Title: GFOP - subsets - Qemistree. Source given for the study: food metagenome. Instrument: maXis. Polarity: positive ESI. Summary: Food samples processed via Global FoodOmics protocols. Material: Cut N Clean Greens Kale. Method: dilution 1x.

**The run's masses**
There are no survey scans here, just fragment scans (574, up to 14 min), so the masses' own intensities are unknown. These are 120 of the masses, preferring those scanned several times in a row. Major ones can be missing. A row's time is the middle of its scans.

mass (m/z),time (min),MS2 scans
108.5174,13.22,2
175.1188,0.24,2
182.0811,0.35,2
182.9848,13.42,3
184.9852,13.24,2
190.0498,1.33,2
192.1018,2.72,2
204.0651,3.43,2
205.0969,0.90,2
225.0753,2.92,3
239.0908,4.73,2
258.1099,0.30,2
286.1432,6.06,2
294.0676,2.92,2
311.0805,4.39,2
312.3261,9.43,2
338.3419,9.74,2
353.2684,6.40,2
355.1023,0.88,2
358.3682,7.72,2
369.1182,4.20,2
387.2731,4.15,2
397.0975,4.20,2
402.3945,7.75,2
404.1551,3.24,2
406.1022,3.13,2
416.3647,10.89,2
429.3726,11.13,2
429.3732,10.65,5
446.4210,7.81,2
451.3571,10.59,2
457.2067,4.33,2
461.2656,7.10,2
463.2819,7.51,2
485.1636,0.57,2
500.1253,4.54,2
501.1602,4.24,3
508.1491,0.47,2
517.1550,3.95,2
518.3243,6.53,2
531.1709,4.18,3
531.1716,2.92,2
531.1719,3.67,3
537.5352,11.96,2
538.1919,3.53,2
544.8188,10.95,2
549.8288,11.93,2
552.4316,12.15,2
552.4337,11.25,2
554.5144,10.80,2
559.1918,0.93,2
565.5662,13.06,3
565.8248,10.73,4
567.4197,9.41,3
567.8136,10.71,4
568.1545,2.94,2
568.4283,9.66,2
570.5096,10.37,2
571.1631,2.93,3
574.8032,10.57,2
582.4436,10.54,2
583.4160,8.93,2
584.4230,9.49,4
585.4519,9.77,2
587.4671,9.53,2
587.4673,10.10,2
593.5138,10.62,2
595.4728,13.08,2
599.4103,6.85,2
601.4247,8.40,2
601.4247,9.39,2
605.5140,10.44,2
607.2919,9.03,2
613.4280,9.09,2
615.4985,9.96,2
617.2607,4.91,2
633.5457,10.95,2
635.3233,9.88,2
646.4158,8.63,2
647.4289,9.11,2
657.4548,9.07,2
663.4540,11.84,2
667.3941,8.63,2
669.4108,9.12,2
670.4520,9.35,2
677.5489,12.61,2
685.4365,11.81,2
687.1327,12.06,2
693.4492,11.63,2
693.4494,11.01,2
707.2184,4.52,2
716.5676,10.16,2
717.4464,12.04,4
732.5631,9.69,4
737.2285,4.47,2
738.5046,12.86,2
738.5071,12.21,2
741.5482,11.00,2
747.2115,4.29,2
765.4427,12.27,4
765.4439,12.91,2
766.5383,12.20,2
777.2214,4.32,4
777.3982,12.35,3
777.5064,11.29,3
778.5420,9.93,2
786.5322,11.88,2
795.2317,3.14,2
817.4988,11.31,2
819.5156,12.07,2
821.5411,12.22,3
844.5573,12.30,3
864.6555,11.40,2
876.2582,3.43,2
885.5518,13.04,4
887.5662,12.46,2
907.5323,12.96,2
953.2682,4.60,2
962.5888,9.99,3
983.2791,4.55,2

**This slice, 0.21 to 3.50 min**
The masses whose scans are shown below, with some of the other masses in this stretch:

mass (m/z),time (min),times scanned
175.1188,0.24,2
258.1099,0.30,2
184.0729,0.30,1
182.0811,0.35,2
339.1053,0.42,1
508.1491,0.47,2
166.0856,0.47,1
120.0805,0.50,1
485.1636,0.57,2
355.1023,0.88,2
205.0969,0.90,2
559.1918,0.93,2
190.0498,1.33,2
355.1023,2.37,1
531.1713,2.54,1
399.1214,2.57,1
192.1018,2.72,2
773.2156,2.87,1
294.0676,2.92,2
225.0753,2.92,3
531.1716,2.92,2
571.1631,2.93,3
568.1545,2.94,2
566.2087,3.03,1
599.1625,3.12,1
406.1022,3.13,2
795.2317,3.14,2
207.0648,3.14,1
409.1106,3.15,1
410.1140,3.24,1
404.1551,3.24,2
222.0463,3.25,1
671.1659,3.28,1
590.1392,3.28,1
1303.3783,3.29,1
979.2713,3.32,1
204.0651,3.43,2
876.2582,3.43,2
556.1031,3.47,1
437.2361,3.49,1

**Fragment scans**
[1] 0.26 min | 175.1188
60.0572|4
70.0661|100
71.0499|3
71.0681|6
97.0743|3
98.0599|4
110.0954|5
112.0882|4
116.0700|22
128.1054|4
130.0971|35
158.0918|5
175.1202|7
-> [M+H]+ of C6H14N4O2, probably Arginine, NC(N)=NCCCC(N)C(=O)O.

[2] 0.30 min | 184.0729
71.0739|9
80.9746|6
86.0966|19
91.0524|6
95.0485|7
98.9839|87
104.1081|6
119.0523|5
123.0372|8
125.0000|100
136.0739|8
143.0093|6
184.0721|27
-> [M]+ of C5H15NO4P. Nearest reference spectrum Phosphocholine, C[N+](C)(C)CCOP(=O)(O)O; the fit is partial, so an isomer is as likely.
Peak assignments:
- 86.0966 C5H12N+
- 98.9839 H4O4P+
- 125.0000 C2H6O4P+
- 184.0721 C5H15NO4P+ (precursor)

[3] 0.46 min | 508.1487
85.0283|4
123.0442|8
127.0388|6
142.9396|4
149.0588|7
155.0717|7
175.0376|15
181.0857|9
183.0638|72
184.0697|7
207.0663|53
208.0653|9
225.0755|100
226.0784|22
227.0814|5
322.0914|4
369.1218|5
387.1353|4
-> By mass alone: 127.0388 C6H7O3+, 123.0442 C7H7O2+.

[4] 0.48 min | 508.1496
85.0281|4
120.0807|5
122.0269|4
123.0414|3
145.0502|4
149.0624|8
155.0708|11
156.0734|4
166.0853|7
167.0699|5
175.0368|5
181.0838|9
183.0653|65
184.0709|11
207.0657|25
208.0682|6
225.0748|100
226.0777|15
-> The ion is C20H30NO12S+.
Peak assignments:
- 85.0281 C4H5O2+
- 120.0807 C8H10N+
- 122.0269 C3H8NO2S+
- 145.0502 C6H9O4+
- 149.0624 C6H13O2S+
- 155.0708 C8H11O3+
- 166.0853 C9H12NO2+
- 167.0699 C9H11O3+
- 183.0653 C9H11O4+
- 207.0657 C11H11O4+
- 225.0748 C11H13O5+

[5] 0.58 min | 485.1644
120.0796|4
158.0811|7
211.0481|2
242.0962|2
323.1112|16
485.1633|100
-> Losses from the precursor: C6H10O5 to 323.1112. By mass alone: 158.0811 C7H12NO3+.

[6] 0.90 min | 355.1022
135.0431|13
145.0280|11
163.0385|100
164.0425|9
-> Chlorogenic Acid, C16H18O9, [M+H]+, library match (level 2). SMILES O=C(C=Cc1ccc(O)c(O)c1)OC1CC(O)(C(=O)O)CC(O)C1O Ambiguous: Cryptochlorogenic acid (O=C(C=Cc1ccc(O)c(O)c1)OC1C(O)CC(O)(C(=O)O)CC1O) fits too. Compound class: Organic oxygen compounds > Organooxygen compounds.
Peak assignments:
- 135.0431 C8H7O2+
- 145.0280 C9H5O2+
- 163.0385 C9H7O3+

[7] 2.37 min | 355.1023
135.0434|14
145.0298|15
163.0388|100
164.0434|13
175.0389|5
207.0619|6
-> [M+H]+ of C16H18O9, probably Chlorogenic Acid, O=C(C=Cc1ccc(O)c(O)c1)OC1CC(O)(C(=O)O)CC(O)C1O. Likely class: Cinnamic acids and derivatives.
Peak assignments:
- 135.0434 C8H7O2+
- 163.0388 C9H7O3+ caffeoyl acylium
- 175.0389 C10H7O3+
Structure candidates for C16H18O9 [M+H]+, most likely first:
- Chlorogenic Acid, O=C(C=Cc1ccc(O)c(O)c1)OC1CC(O)(C(=O)O)CC(O)C1O 87%
- Cryptochlorogenic acid, O=C(C=Cc1ccc(O)c(O)c1)OC1C(O)CC(O)(C(=O)O)CC1O 4%
- something else 9%

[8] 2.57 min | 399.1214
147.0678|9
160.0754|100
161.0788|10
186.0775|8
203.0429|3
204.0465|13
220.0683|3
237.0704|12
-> Ion C17H23N2O7S+, likely [M+H]+ of C17H22N2O7S; structure open.
Peak assignments:
- 160.0754 C10H10NO+
- 204.0465 C11H10NOS+
- 237.0704 C7H13N2O7+
Structure candidates for C17H22N2O7S [M+H]+, most likely first:
- COc1cccc2[nH]cc(CC(=NO)SC3OC(CO)C(O)C(O)C3O)c12 49%
- something else 51%

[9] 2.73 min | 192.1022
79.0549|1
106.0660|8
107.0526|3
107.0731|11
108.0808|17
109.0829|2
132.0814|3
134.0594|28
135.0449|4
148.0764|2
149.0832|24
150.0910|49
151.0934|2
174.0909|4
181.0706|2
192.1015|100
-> The ion is C11H14NO2+. Likely class: Pyridines and derivatives.
Peak assignments:
- 107.0731 C7H9N+•
- 108.0808 C7H10N+
- 132.0814 C9H10N+
- 134.0594 C8H8NO+
- 149.0832 C9H11NO+•
- 150.0910 C9H12NO+
- 174.0909 C11H12NO+
- 192.1015 C11H14NO2+ (precursor)

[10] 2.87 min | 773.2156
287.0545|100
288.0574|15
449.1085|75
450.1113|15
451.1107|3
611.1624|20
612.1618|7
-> The ion is C33H41O21+. Likely class: Flavonoids.
Peak assignments:
- 287.0545 C15H11O6+
- 449.1085 C21H21O11+
- 611.1624 C27H31O16+

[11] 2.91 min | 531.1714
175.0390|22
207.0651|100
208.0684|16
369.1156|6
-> The ion is C23H31O14+. Likely class: Cinnamic acids and derivatives.
Peak assignments:
- 175.0390 C10H7O3+
- 207.0651 C11H11O4+
- 369.1156 C17H21O9+

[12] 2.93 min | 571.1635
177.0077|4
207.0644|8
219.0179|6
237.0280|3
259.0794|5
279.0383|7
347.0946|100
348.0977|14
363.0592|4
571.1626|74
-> Ion C23H32NaO15+, likely [M+Na]+ of C23H32O15; structure open.
Peak assignments:
- 207.0644 C11H11O4+
- 259.0794 C9H16NaO7+
- 347.0946 C12H20NaO10+
- 571.1626 C23H32NaO15+ (precursor)
Structure candidates for C23H32O15 [M+Na]+, most likely first:
- COc1cc(C=CC(=O)OC2OC(COC3OC(CO)C(O)C(O)C3O)C(O)C(O)C2O)cc(OC)c1O (in silico) 13%
- COc1cc(OC2OC(COC3OC(CO)C(O)C(O)C3O)C(O)C(O)C2O)c2c(c1C)OC(OC)C2=O 6%
- COc1cc(C=CC(=O)O)cc(OC)c1OC1OC(COC2OC(CO)C(O)C(O)C2O)C(O)C(O)C1O (in silico) 4%
- something else 77%

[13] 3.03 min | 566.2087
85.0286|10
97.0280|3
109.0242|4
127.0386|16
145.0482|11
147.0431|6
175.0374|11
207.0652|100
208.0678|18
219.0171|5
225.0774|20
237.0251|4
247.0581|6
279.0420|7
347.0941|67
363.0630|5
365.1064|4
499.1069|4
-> The ion is C23H36NO15+.
Peak assignments:
- 85.0286 C4H5O2+
- 127.0386 C6H7O3+
- 147.0431 C9H7O2+
- 207.0652 C11H11O4+
- 225.0774 C14H11NO2+•

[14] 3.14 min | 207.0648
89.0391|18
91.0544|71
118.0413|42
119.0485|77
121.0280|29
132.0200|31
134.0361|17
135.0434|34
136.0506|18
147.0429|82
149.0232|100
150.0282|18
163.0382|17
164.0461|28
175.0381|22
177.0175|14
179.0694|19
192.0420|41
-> [M+H-H2O]+ of C11H12O5, probably Sinapic acid, COc1cc(C=CC(=O)O)cc(OC)c1O. Likely class: Cinnamic acids and derivatives.
Peak assignments:
- 89.0391 C7H5+
- 91.0544 C7H7+ benzyl/tropylium
- 118.0413 C8H6O+•
- 119.0485 C8H7O+
- 121.0280 C7H5O2+
- 134.0361 C8H6O2+•
- 135.0434 C8H7O2+
- 147.0429 C9H7O2+ coumaroyl acylium
- 149.0232 C8H5O3+
- 163.0382 C9H7O3+ caffeoyl acylium
- 164.0461 C9H8O3+•
- 175.0381 C10H7O3+
- 177.0175 C9H5O4+
- 179.0694 C10H11O3+
- 192.0420 C10H8O4+•
Structure candidates for C11H12O5 [M+H-H2O]+, most likely first:
- Sinapic acid, COc1cc(C=CC(=O)O)cc(OC)c1O 82%
- something else 18%

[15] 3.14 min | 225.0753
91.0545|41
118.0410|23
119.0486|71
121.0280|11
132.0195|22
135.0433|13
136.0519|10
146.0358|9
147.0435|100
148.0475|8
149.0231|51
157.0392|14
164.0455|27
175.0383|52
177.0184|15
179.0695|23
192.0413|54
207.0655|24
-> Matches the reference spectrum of Sinapic acid. Formula C11H12O5, ion [M+H]+, structure c1(C=CC(=O)O)cc(OC)c(O)c(OC)c1. Compound class: Phenylpropanoids and polyketides > Cinnamic acids and derivatives.
Peak assignments:
- 91.0545 C7H7+ benzyl/tropylium
- 118.0410 C8H6O+•
- 119.0486 C8H7O+
- 121.0280 C7H5O2+
- 135.0433 C8H7O2+
- 147.0435 C9H7O2+ coumaroyl acylium
- 149.0231 C8H5O3+
- 175.0383 C10H7O3+
- 177.0184 C9H5O4+
- 179.0695 C10H11O3+
- 192.0413 C10H8O4+•
- 207.0655 C11H11O4+

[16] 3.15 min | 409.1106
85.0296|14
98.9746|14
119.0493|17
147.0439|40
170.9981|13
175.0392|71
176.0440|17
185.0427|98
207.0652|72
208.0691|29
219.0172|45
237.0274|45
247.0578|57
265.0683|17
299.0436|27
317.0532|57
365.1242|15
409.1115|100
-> Ion C17H22NaO10+, likely [M+Na]+ of C17H22O10; structure open. Likely class: Cinnamic acids and derivatives.
Peak assignments:
- 119.0493 C8H7O+
- 147.0439 C9H7O2+
- 175.0392 C10H7O3+
- 185.0427 C6H10NaO5+
- 207.0652 C11H11O4+
- 247.0578 C11H12NaO5+
- 265.0683 C11H14NaO6+
- 409.1115 C17H22NaO10+ (precursor)

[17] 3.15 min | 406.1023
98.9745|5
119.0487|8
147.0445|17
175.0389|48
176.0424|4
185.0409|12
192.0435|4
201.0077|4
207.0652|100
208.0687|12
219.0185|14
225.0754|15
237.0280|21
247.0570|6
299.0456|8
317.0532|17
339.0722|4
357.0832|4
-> Best formula C16H18F3N3O4S as [M+H]+; not identified further.
Peak assignments:
- 98.9745 H3O4S+
- 119.0487 C8H7O+
- 225.0754 C9H15F2O2S+
- 299.0456 C13H10F3N2OS+
- 317.0532 C13H13F2NO4S+•

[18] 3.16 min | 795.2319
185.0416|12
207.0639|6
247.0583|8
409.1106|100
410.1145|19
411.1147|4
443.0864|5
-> Elutes with scan 16, and the two masses fit one molecule, C17H22O10, as [M+Na]+ there and [2M+Na]+ here. The ion is then C34H44NaO20+.
Peak assignments:
- 185.0416 C6H10NaO5+
- 207.0639 C11H11O4+
- 247.0583 C11H12NaO5+
- 443.0864 C11H23O18+

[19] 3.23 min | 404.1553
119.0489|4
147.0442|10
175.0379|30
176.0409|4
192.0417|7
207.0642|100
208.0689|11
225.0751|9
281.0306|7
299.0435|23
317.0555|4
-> [M+NH4]+ of C17H22O10; a weak lead is Sinapic acid O-glucoside, COc1cc(C=CC(=O)O)cc(OC)c1OC1OC(CO)C(O)C(O)C1O or something close to it. Likely class: Organooxygen compounds.
Peak assignments:
- 119.0489 C8H7O+
- 147.0442 C9H7O2+
- 175.0379 C10H7O3+
- 207.0642 C11H11O4+
- 225.0751 C11H13O5+
Structure candidates for C17H22O10 [M+NH4]+, most likely first:
- Sinapic acid O-glucoside, COc1cc(C=CC(=O)O)cc(OC)c1OC1OC(CO)C(O)C(O)C1O 44%
- Sinapoylhexoside, COc1cc(C=CC(=O)OC2OC(CO)C(O)C(O)C2O)cc(OC)c1O 40%
- something else 16%

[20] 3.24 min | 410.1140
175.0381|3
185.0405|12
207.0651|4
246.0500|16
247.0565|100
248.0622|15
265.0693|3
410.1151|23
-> Ion C17H22NaO10+, likely [M+Na]+ of C17H22O10; structure open. The selected precursor is its M+1 isotope peak.

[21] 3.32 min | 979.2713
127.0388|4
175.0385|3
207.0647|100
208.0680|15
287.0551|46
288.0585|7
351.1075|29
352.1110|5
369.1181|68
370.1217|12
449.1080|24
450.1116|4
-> [M+H]+ of C44H50O25; a weak lead is COc1cc(C=CC(=O)OC2C(OC3C(Oc4c(-c5ccc(O)cc5)oc5cc(OC6OC(CO)C(O)C(O)C6O)cc(O)c5c4=O)OC(CO)C(O)C3O)OC(CO)C(O)C2O)cc(OC)c1O or something close to it.
Peak assignments:
- 207.0647 C11H11O4+
- 287.0551 C15H11O6+
- 351.1075 C17H19O8+
- 369.1181 C17H21O9+
- 449.1080 C21H21O11+
Structure candidates for C44H50O25 [M+H]+, most likely first:
- COc1cc(C=CC(=O)OC2C(OC3C(Oc4c(-c5ccc(O)cc5)oc5cc(OC6OC(CO)C(O)C(O)C6O)cc(O)c5c4=O)OC(CO)C(O)C3O)OC(CO)C(O)C2O)cc(OC)c1O 11%
- COc1cc(C=CC(=O)OC2C(Oc3c(-c4ccc(O)cc4)oc4cc(OC5OC(CO)C(O)C(O)C5OC5OC(CO)C(O)C(O)C5O)cc(O)c4c3=O)OC(CO)C(O)C2O)cc(OC)c1O 10%
- COc1cc(C=CC(=O)OCC2OC(OC3C(Oc4c(-c5ccc(O)cc5)oc5cc(OC6OC(CO)C(O)C(O)C6O)cc(O)c5c4=O)OC(CO)C(O)C3O)C(O)C(O)C2O)cc(OC)c1O 4%
- something else 75%

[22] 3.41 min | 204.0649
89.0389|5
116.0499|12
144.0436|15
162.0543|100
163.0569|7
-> Ion C11H10NO3+, likely [M+H]+ of C11H9NO3; structure open.
Peak assignments:
- 89.0389 C7H5+
- 116.0499 C8H6N+
- 144.0436 C9H6NO+
- 162.0543 C9H8NO2+
Structure candidates for C11H9NO3 [M+H]+, most likely first:
- (2-oxo-1H-quinolin-8-yl) acetate, CC(=O)Oc1cccc2ccc(=O)[nH]c12 15%
- something else 85%

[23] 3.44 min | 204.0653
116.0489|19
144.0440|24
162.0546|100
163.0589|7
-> Ion C11H10NO3+, likely [M+H]+ of C11H9NO3; structure open. Likely class: Quinolines and derivatives.
Peak assignments:
- 116.0489 C8H6N+
- 144.0440 C9H6NO+
- 162.0546 C9H8NO2+
Structure candidates for C11H9NO3 [M+H]+, most likely first:
- (2-oxo-1H-quinolin-8-yl) acetate, CC(=O)Oc1cccc2ccc(=O)[nH]c12 15%
- something else 85%

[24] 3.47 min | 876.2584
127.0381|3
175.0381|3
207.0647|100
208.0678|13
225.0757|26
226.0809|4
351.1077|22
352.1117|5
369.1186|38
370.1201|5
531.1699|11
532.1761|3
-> Best ion formula, uncertain: C37H50NO21S+.
Peak assignments:
- 207.0647 C11H11O4+
- 225.0757 C11H13O5+
- 351.1077 C17H19O8+
- 369.1186 C17H21O9+

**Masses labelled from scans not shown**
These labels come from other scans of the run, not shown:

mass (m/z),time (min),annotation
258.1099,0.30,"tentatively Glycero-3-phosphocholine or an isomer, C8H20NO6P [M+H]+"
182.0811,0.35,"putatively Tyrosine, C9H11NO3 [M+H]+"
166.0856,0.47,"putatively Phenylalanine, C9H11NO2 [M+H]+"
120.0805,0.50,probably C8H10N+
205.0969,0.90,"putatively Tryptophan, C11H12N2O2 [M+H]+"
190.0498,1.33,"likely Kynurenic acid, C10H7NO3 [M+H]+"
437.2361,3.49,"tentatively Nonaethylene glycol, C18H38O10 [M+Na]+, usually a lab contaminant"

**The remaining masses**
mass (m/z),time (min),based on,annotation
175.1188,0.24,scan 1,"likely Arginine, C6H14N4O2 [M+H]+"
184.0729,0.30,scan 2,"tentatively Phosphocholine or an isomer, C5H15NO4P [M]+"
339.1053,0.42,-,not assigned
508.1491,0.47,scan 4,C20H30NO12S+
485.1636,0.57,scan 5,not assigned
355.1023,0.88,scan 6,"putatively Chlorogenic Acid or an isomer, C16H18O9 [M+H]+"
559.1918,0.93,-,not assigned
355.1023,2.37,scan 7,"likely Chlorogenic Acid, C16H18O9 [M+H]+"
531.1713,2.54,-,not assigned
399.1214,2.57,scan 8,probably C17H22N2O7S [M+H]+
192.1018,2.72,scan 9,C11H14NO2+
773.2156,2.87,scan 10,C33H41O21+
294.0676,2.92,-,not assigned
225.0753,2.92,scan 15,"putatively Sinapic acid, C11H12O5 [M+H]+"
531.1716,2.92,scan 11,C23H31O14+
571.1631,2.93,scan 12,probably C23H32O15 [M+Na]+
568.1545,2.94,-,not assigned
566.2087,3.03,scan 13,C23H36NO15+
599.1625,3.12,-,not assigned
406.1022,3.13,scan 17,probably C16H18F3N3O4S [M+H]+
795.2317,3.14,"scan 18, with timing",probably [2M+Na]+ of the molecule that gives 409.1106 (C17H22O10)
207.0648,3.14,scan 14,"likely Sinapic acid, C11H12O5 [M+H-H2O]+"
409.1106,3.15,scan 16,probably C17H22O10 [M+Na]+
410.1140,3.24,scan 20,perhaps an isotope peak of C17H22NaO10+
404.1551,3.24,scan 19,"tentatively Sinapic acid O-glucoside or an isomer, C17H22O10 [M+NH4]+"
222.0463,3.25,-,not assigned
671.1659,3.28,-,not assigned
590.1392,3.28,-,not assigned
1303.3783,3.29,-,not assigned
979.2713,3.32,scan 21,"tentatively COc1cc(C=CC(=O)OC2C(OC3C(Oc4c(-c5ccc(O)cc5)oc5cc(OC6OC(CO)C(O)C(O)C6O)cc(O)c5c4=O)OC(CO)C(O)C3O)OC(CO)C(O)C2O)cc(OC)c1O or an isomer, C44H50O25 [M+H]+"
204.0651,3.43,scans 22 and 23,probably C11H9NO3 [M+H]+
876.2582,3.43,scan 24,tentatively C37H50NO21S+
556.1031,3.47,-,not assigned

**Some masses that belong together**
- At 3.15 min, 2 masses probably come from one molecule, C17H22O10: 409.1106 [M+Na]+ and 795.2317 [2M+Na]+.